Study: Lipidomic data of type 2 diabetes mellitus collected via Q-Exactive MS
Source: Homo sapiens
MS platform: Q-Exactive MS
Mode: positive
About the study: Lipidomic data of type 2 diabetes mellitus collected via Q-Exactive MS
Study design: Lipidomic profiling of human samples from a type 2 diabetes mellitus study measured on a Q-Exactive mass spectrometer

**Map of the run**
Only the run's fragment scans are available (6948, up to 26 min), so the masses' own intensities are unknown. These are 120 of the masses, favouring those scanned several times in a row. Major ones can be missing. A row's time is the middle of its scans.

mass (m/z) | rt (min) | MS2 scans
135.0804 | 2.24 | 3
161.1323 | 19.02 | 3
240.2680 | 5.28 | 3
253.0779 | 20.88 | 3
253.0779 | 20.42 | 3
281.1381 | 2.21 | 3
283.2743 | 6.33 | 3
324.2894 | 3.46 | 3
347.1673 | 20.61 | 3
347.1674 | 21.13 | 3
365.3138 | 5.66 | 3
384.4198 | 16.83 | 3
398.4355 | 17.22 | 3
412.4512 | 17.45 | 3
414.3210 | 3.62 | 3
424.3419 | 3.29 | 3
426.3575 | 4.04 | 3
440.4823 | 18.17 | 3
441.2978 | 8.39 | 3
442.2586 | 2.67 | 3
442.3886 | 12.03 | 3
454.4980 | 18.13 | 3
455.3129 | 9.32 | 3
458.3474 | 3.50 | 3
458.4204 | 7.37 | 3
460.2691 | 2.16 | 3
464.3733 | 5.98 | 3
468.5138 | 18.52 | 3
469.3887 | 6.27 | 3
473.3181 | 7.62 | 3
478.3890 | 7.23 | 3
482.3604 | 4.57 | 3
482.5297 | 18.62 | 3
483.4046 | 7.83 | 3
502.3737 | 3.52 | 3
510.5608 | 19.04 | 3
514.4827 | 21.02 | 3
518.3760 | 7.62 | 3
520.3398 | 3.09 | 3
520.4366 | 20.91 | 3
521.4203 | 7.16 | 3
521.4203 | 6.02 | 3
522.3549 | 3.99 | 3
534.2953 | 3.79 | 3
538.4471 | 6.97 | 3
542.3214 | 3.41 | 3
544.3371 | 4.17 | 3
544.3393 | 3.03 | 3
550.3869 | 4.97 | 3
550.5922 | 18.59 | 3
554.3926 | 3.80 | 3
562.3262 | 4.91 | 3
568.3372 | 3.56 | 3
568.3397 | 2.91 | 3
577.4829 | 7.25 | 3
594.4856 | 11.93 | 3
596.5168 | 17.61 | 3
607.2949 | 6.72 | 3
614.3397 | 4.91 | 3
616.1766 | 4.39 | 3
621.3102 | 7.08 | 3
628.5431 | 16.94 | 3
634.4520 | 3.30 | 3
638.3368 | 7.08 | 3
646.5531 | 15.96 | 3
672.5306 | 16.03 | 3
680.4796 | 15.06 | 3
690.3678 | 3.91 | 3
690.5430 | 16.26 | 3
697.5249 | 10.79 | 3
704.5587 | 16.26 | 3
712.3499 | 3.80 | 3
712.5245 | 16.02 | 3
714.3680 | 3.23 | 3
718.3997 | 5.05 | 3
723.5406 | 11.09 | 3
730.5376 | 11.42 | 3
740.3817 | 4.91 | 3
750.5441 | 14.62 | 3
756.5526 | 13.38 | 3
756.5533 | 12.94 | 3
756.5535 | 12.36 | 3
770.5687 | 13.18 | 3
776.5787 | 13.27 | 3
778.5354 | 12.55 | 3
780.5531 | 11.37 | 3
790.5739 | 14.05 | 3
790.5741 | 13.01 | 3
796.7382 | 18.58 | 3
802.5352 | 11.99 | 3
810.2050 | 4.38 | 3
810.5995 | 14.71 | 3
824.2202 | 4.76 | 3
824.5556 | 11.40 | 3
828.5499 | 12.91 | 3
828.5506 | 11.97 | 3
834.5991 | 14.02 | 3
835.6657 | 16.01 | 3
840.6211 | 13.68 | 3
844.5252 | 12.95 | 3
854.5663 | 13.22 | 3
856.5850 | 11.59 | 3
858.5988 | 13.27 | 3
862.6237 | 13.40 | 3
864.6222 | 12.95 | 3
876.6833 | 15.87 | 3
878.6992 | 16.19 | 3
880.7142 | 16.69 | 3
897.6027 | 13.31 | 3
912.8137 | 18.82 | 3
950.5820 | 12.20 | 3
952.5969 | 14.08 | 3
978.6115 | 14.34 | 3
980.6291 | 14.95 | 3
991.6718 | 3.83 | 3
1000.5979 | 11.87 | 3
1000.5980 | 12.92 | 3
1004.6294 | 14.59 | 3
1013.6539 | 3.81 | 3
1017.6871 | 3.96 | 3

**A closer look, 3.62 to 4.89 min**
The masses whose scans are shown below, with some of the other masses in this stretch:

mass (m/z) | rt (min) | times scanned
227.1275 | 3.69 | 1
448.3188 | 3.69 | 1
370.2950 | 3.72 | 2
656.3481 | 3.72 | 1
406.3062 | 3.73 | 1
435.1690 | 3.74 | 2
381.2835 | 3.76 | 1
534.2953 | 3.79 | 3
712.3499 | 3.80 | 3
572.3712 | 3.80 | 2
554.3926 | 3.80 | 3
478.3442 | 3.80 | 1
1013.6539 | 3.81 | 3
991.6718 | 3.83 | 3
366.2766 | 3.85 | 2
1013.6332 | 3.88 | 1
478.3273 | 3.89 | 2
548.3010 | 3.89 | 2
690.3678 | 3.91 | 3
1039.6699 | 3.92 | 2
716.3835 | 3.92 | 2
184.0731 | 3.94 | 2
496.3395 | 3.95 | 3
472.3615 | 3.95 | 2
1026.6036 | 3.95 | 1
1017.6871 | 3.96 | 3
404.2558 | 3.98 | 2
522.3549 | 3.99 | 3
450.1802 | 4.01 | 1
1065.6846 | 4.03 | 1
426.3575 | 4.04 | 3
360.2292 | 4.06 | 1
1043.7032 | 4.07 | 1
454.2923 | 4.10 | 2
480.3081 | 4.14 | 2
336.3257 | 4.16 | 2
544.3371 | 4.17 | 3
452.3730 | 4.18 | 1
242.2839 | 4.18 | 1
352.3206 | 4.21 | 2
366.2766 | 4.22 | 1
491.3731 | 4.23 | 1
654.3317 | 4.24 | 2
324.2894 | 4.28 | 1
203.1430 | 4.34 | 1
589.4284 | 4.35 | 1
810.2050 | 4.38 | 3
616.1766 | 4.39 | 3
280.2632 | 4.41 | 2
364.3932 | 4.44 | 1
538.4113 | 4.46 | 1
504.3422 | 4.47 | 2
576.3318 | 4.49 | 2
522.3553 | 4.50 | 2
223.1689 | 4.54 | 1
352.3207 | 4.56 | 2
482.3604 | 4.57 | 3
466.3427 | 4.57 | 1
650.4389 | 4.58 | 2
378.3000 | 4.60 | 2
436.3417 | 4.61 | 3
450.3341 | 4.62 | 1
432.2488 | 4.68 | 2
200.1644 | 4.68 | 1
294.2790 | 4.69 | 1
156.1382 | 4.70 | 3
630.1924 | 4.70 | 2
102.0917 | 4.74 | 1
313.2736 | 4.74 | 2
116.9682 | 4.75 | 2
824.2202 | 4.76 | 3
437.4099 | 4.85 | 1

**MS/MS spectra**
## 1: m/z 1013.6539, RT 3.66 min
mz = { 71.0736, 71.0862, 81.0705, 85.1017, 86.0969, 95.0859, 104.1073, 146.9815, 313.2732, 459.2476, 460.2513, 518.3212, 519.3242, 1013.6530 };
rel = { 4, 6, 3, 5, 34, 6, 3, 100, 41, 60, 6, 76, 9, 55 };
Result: Ion formula C48H100N2NaO14P2+; adduct and structure open. (p = 0.96). Class: Glycerophospholipids.
Peak formulas, by exact mass:
1013.6530: precursor
95.0859: C7H11+
86.0969: C5H12N+
85.1017: C6H13+
71.0862: C5H11+

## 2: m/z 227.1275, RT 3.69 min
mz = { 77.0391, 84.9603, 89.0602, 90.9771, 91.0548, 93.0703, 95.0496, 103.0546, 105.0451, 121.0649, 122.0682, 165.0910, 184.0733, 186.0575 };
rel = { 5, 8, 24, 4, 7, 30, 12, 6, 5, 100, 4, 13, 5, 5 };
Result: Ion formula C12H19O4+; adduct and structure open. (p = 1.00). Class: Phenol ethers. Possibly formed in the source.
Peak formulas, by exact mass:
165.0910: C10H13O2+ loss of C2H6O2
121.0649: C8H9O+
103.0546: C8H7+
95.0496: C6H7O+
93.0703: C7H9+
91.0548: C7H7+
89.0602: C4H9O2+
77.0391: C6H5+

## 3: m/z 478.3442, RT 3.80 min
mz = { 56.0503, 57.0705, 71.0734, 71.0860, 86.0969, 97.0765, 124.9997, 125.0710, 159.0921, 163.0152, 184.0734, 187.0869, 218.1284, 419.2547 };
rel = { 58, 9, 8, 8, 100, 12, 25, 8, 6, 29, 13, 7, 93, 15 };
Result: By mass alone: 159.0921 C10H11N2+, 125.0710 C6H9N2O+, 97.0765 C5H9N2+, 86.0969 C5H12N+, 71.0860 C5H11+, 57.0705 C4H9+.

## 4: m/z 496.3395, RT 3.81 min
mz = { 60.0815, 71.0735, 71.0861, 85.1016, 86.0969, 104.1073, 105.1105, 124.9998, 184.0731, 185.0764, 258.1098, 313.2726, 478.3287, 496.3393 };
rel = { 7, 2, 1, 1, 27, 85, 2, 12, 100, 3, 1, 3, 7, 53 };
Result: Lipid: LPC 16:0 (C24H50NO7P, [M+H]+). The spectrum gives chain length, not branching or attachment site.
Peak formulas, by exact mass:
496.3393: precursor
184.0731: C5H15NO4P+
124.9998: C2H6O4P+
104.1073: C5H14NO+
86.0969: C5H12N+
60.0815: C3H10N+

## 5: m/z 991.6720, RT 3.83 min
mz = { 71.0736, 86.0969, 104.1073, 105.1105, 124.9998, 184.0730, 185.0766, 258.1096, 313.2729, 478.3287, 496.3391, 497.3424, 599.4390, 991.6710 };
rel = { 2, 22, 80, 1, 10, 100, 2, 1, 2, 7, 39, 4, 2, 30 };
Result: Ion formula C48H101N2O14P2+; adduct and structure open. (p = 0.98). Class: Glycerophospholipids.
Peak formulas, by exact mass:
991.6710: precursor
184.0730: C5H15NO4P+
124.9998: C2H6O4P+
104.1073: C5H14NO+
86.0969: C5H12N+

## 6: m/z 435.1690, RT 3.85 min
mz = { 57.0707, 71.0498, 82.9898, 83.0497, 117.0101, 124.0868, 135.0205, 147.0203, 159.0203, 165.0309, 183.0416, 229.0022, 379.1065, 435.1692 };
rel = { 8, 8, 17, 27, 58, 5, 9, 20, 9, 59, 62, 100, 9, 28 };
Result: Likely formula C19H32O7P2 ([M+H]+, ion C19H33O7P2+). (p = 0.95). Class: Benzene and substituted derivatives.
Peak formulas, by exact mass:
435.1692: precursor
229.0022: C5H11O6P2+
165.0309: C5H10O4P+
159.0203: C6H8O3P+
147.0203: C5H8O3P+
135.0205: C4H8O3P+
83.0497: C5H7O+
82.9898: H4O3P+
71.0498: C4H7O+
57.0707: C4H9+
Candidates for C19H32O7P2 [M+H]+, with the chance of each:
CC(C)(C)c1ccc(OP2OCC(CO)(COP(O)O)CO2)c(C(C)(C)C)c1 (in silico), p=0.20
not listed, p=0.80

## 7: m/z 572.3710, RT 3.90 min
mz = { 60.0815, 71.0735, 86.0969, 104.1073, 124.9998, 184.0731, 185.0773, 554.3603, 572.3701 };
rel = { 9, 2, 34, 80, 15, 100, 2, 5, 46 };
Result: [M+H]+ of LPC 22:4, C30H54NO7P (rule-based lipid annotation).
Peak formulas, by exact mass:
572.3701: precursor
554.3603: C30H53NO6P+ loss of H2O
184.0731: C5H15NO4P+
124.9998: C2H6O4P+
104.1073: C5H14NO+
86.0969: C5H12N+
60.0815: C3H10N+

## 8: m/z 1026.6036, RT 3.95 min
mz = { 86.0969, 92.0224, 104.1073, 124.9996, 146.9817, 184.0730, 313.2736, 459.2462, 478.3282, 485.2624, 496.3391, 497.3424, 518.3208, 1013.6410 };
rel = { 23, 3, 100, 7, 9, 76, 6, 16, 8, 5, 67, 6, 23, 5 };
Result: By mass alone: 104.1073 C5H14NO+, 86.0969 C5H12N+.

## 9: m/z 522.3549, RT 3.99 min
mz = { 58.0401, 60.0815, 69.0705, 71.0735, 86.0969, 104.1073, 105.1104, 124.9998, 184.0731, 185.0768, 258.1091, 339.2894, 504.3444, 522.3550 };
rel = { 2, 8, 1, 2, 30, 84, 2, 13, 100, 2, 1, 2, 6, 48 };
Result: LPC 18:1, C26H52NO7P, [M+H]+; lysophosphatidylcholine by its class-specific fragments. The chain is known only by its carbons and double bonds.
Peak formulas, by exact mass:
522.3550: precursor
184.0731: C5H15NO4P+
124.9998: C2H6O4P+
104.1073: C5H14NO+
86.0969: C5H12N+
60.0815: C3H10N+

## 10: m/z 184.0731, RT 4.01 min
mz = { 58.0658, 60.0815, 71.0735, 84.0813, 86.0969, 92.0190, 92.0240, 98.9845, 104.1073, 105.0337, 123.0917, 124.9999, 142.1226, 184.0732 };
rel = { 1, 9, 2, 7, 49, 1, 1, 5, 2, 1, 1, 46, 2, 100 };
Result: Ion formula C5H15NO4P+; adduct and structure open. Possibly formed in the source. (p = 1.00).
Peak formulas, by exact mass:
184.0732: precursor
124.9999: C2H6O4P+ loss of C3H9N
98.9845: H4O4P+ loss of C5H11N
86.0969: C5H12N+ loss of H3PO4
84.0813: C5H10N+
60.0815: C3H10N+

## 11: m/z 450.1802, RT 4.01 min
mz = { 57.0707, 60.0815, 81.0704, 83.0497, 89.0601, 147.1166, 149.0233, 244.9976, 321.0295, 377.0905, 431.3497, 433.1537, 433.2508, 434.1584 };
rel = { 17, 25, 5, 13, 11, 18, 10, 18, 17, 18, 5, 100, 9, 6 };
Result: By mass alone: 149.0233 C8H5O3+, 89.0601 C4H9O2+, 83.0497 C5H7O+, 81.0704 C6H9+, 60.0815 C3H10N+.

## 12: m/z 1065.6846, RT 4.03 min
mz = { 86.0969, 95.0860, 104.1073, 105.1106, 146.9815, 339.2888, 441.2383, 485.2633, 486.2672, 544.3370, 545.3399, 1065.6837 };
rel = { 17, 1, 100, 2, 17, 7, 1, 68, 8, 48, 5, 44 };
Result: Elutes with scan 9, and the two masses fit one molecule, C26H52NO7P, as [M+H]+ there and [2M+Na]+ here. So this ion is probably C52H104N2NaO14P2+.
Peak formulas, by exact mass:
1065.6837: precursor
339.2888: C19H40NaO3+
146.9815: C2H5NaO4P+
104.1073: C5H14NO+
86.0969: C5H12N+

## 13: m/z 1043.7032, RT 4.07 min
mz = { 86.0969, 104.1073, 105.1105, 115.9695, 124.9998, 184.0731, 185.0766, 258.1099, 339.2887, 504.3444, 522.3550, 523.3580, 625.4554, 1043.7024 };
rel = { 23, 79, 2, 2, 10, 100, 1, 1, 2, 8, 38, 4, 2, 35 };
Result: Elutes with scan 9, and the two masses fit one molecule, C26H52NO7P, as [M+H]+ there and [2M+H]+ here. So this ion is probably C52H105N2O14P2+.
Peak formulas, by exact mass:
1043.7024: precursor
184.0731: C5H15NO4P+
124.9998: C2H6O4P+
104.1073: C5H14NO+
86.0969: C5H12N+

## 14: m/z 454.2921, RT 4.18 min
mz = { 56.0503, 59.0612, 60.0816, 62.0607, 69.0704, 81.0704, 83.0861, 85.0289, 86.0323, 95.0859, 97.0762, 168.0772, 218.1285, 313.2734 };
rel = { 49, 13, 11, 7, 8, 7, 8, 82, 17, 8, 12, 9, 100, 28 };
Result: Ion formula probably C21H45NO7P+.

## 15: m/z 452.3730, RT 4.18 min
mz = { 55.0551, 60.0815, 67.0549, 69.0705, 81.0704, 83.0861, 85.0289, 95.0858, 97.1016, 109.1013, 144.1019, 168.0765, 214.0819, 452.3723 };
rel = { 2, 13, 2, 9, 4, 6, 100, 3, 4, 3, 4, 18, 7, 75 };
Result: Ion formula C27H50NO4+; adduct and structure open. (p = 1.00). Class: Fatty Acyls.
Peak formulas, by exact mass:
452.3723: precursor
144.1019: C7H14NO2+
97.1016: C7H13+
85.0289: C4H5O2+
83.0861: C6H11+
81.0704: C6H9+
69.0705: C5H9+
60.0815: C3H10N+

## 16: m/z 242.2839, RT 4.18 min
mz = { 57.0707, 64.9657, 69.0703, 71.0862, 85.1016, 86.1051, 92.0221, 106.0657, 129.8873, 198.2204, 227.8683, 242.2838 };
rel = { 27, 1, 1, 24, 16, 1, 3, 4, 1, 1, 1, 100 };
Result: Ion formula C16H36N+; adduct and structure open. (p = 1.00). Class: Organonitrogen compounds.
Peak formulas, by exact mass:
242.2838: precursor
85.1016: C6H13+
71.0862: C5H11+
57.0707: C4H9+

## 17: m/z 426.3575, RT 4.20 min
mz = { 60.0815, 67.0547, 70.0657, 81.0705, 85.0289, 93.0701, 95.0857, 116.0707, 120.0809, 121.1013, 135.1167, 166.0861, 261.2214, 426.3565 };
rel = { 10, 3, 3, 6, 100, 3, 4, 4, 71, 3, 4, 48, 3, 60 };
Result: Ion formula C25H48NO4+; adduct and structure open. (p = 1.00). Class: Fatty Acyls.
Peak formulas, by exact mass:
426.3565: precursor
166.0861: C9H12NO2+
120.0809: C8H10N+
85.0289: C4H5O2+
81.0705: C6H9+
60.0815: C3H10N+

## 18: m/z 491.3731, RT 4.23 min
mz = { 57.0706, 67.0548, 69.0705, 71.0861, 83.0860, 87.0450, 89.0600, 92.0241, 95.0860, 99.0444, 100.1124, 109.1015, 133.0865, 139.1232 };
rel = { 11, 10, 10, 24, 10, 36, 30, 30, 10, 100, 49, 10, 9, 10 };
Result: Ion formula probably C30H51O5+. (p = 0.69).
Peak formulas, by exact mass:
109.1015: C8H13+
99.0444: C5H7O2+
95.0860: C7H11+
87.0450: C4H7O2+
83.0860: C6H11+
71.0861: C5H11+
69.0705: C5H9+
67.0548: C5H7+
57.0706: C4H9+

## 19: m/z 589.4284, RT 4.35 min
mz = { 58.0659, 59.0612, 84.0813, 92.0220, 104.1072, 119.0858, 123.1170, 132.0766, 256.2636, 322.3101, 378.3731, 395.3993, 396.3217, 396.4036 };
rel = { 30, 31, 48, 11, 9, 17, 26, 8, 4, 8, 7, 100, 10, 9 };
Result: By mass alone: 123.1170 C9H15+, 119.0858 C9H11+, 104.1072 C5H14NO+, 84.0813 C5H10N+.

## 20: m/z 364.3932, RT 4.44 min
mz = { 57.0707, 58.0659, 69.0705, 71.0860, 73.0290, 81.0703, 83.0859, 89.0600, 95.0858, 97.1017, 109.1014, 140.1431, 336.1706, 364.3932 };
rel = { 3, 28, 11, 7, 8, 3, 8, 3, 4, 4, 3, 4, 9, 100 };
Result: Ion formula probably C25H50N+. This ion alone may not settle the call. (p = 0.90).
Peak formulas, by exact mass:
364.3932: precursor
140.1431: C9H18N+
109.1014: C8H13+
97.1017: C7H13+
95.0858: C7H11+
83.0859: C6H11+
81.0703: C6H9+
71.0860: C5H11+
69.0705: C5H9+
58.0659: C3H8N+
57.0707: C4H9+

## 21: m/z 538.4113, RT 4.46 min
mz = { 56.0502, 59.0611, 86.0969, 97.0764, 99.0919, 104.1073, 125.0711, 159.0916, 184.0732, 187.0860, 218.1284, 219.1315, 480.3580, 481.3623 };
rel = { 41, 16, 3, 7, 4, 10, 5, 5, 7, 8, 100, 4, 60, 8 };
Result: By mass alone: 125.0711 C6H9N2O+, 104.1073 C5H14NO+, 97.0764 C5H9N2+.

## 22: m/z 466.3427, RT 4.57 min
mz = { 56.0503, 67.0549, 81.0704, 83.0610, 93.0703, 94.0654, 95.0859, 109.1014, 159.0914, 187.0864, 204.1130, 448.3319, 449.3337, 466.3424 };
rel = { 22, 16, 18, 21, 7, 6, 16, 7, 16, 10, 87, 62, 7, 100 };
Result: Likely formula C29H43N3O2 ([M+H]+, ion C29H44N3O2+). (p = 0.83). Class: Azoles.
Peak formulas, by exact mass:
466.3424: precursor
448.3319: C29H42N3O+ loss of H2O
204.1130: C11H14N3O+
187.0864: C11H11N2O+
159.0914: C10H11N2+
109.1014: C8H13+
95.0859: C7H11+
94.0654: C6H8N+
93.0703: C7H9+
83.0610: C4H7N2+
81.0704: C6H9+
67.0549: C5H7+
56.0503: C3H6N+

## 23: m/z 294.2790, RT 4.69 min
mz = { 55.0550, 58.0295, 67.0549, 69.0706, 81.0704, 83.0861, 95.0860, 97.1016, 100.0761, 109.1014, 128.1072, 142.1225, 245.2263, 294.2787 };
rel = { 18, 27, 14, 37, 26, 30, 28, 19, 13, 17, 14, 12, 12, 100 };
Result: A weak lead: FA 18:2 amide of methylamine, C19H35NO, [M+H]+. (p = 0.67).
Peak formulas, by exact mass:
294.2787: precursor
245.2263: C18H29+
142.1225: C8H16NO+
128.1072: C7H14NO+
109.1014: C8H13+
100.0761: C5H10NO+
97.1016: C7H13+
95.0860: C7H11+
83.0861: C6H11+
81.0704: C6H9+
69.0706: C5H9+
67.0549: C5H7+
58.0295: C2H4NO+
55.0550: C4H7+

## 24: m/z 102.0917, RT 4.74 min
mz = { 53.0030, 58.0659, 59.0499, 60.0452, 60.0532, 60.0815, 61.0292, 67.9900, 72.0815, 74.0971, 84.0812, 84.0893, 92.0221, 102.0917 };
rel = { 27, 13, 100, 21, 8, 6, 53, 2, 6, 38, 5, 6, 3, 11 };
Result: Ion formula probably C5H12NO+. (p = 0.90).
Peak formulas, by exact mass:
102.0917: precursor
84.0812: C5H10N+ loss of H2O
74.0971: C4H12N+ loss of CO
72.0815: C4H10N+ loss of CH2O
60.0815: C3H10N+ loss of C2H2O
60.0452: C2H6NO+ loss of C3H6
59.0499: C3H7O+ loss of C2H5N
58.0659: C3H8N+ loss of C2H4O

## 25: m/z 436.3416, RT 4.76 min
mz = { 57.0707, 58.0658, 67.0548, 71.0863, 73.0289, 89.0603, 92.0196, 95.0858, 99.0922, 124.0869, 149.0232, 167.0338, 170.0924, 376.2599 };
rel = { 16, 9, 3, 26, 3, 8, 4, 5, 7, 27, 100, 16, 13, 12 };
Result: Ion formula probably C26H46NO4+. (p = 0.77). Class: Benzene and substituted derivatives.
Peak formulas, by exact mass:
167.0338: C8H7O4+
149.0232: C8H5O3+
95.0858: C7H11+
71.0863: C5H11+
57.0707: C4H9+
Candidates for C26H42O4 [M+NH4]+, with the chance of each:
Diisononyl phthalate, CC(C)CCCCCCOC(=O)c1ccccc1C(=O)OCCCCCCC(C)C, p=0.36
Dinonyl phthalate, CCCCCCCCCOC(=O)c1ccccc1C(=O)OCCCCCCCCC, p=0.05
Octyl decyl phthalate, CCCCCCCCCCOC(=O)c1ccccc1C(=O)OCCCCCCCC, p=0.03
not listed, p=0.56

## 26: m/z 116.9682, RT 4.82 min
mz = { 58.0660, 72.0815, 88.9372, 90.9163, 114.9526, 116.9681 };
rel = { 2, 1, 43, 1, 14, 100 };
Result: Likely inorganic or metal-containing ion. (p = 0.80)

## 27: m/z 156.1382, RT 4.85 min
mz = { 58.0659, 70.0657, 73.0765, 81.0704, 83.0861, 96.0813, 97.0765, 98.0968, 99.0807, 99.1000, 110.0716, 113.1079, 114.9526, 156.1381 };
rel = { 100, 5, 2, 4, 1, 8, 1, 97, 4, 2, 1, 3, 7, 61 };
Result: Tentatively Triacetonamine, CC1(C)CC(=O)CC(C)(C)N1 (C9H17NO, [M+H]+). (p = 0.66).
Peak formulas, by exact mass:
156.1381: precursor
98.0968: C6H12N+ loss of C3H6O
96.0813: C6H10N+ loss of C3H8O
81.0704: C6H9+ loss of C3H9NO
70.0657: C4H8N+ loss of C5H10O
58.0659: C3H8N+ loss of C6H10O
Candidates for C9H17NO [M+H]+, with the chance of each:
Triacetonamine, CC1(C)CC(=O)CC(C)(C)N1, p=0.66
not listed, p=0.34

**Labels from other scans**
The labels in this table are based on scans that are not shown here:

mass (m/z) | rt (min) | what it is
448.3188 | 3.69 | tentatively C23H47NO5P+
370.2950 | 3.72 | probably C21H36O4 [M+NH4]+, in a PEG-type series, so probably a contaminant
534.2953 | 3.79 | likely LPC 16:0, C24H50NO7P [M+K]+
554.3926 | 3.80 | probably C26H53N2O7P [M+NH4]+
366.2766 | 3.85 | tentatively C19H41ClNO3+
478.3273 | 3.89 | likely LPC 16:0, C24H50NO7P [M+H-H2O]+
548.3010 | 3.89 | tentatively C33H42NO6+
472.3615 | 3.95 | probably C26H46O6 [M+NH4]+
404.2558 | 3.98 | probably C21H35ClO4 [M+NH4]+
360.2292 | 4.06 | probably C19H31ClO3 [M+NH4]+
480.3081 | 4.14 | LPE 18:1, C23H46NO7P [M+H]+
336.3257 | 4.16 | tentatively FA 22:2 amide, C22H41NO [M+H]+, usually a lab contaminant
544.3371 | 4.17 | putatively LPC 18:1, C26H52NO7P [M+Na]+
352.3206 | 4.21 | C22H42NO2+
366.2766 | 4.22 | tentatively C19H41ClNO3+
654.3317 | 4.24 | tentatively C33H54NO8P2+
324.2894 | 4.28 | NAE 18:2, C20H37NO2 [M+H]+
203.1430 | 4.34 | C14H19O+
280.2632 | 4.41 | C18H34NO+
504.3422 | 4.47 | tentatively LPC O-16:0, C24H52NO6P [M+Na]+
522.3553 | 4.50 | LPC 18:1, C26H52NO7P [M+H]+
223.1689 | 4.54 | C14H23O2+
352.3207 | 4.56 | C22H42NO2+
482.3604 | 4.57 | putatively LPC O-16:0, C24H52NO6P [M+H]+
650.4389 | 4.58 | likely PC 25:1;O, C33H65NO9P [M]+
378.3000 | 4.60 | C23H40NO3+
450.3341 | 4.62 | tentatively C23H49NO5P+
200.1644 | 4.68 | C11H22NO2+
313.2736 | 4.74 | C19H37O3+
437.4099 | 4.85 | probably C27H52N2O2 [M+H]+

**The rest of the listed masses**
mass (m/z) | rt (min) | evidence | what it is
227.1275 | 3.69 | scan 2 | C12H19O4+
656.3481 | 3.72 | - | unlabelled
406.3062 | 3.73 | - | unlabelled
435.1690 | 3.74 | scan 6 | probably C19H32O7P2 [M+H]+
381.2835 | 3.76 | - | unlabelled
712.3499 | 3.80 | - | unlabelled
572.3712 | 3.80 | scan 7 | LPC 22:4, C30H54NO7P [M+H]+
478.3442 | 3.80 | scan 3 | unlabelled
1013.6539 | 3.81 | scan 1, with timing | probably [2M+Na]+ of the molecule that gives 534.2953 (likely LPC 16:0)
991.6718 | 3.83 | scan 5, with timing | probably [2M+H]+ of the molecule that gives 534.2953 (likely LPC 16:0)
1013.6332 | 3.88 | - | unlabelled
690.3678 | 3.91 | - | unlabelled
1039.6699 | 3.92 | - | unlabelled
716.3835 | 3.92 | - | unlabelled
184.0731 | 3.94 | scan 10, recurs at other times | C5H15NO4P+ (perhaps background, or a peak's tail)
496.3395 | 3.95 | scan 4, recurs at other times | LPC 16:0, C24H50NO7P [M+H]+ (perhaps background, or a peak's tail)
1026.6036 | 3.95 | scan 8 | unlabelled
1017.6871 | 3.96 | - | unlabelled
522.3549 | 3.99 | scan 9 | LPC 18:1, C26H52NO7P [M+H]+
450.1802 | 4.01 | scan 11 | unlabelled
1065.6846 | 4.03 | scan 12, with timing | probably [2M+Na]+ of the molecule that gives 522.3549 (LPC 18:1)
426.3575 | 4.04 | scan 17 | C25H48NO4+
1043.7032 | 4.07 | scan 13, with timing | probably [2M+H]+ of the molecule that gives 522.3549 (LPC 18:1)
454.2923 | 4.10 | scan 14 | tentatively C21H45NO7P+
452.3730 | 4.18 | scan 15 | C27H50NO4+
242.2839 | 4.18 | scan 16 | C16H36N+
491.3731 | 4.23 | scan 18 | tentatively C30H51O5+
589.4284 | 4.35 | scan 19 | unlabelled
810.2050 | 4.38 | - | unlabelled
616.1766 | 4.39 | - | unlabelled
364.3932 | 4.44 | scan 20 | tentatively C25H50N+
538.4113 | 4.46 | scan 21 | unlabelled
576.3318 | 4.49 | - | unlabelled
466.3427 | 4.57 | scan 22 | probably C29H43N3O2 [M+H]+
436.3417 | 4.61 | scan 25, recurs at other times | tentatively C26H46NO4+ (perhaps background, or a peak's tail)
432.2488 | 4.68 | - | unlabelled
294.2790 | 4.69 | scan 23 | tentatively FA 18:2 amide of methylamine, C19H35NO [M+H]+
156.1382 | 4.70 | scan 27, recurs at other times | tentatively Triacetonamine, C9H17NO [M+H]+, usually a lab contaminant (perhaps background, or a peak's tail)
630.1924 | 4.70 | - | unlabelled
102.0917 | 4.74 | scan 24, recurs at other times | tentatively C5H12NO+ (perhaps background, or a peak's tail)
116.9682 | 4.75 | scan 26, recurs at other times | probably an inorganic or metal-containing ion (perhaps background, or a peak's tail)
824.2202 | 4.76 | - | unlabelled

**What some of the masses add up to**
- At 3.79 min, 3 masses probably come from one molecule, likely LPC 16:0 (C24H50NO7P): 534.2953 [M+K]+, 991.6718 [2M+H]+ and 1013.6539 [2M+Na]+.
- At 3.99 min, 3 masses probably come from one molecule, LPC 18:1 (C26H52NO7P): 522.3549 [M+H]+, 1043.7032 [2M+H]+ and 1065.6846 [2M+Na]+.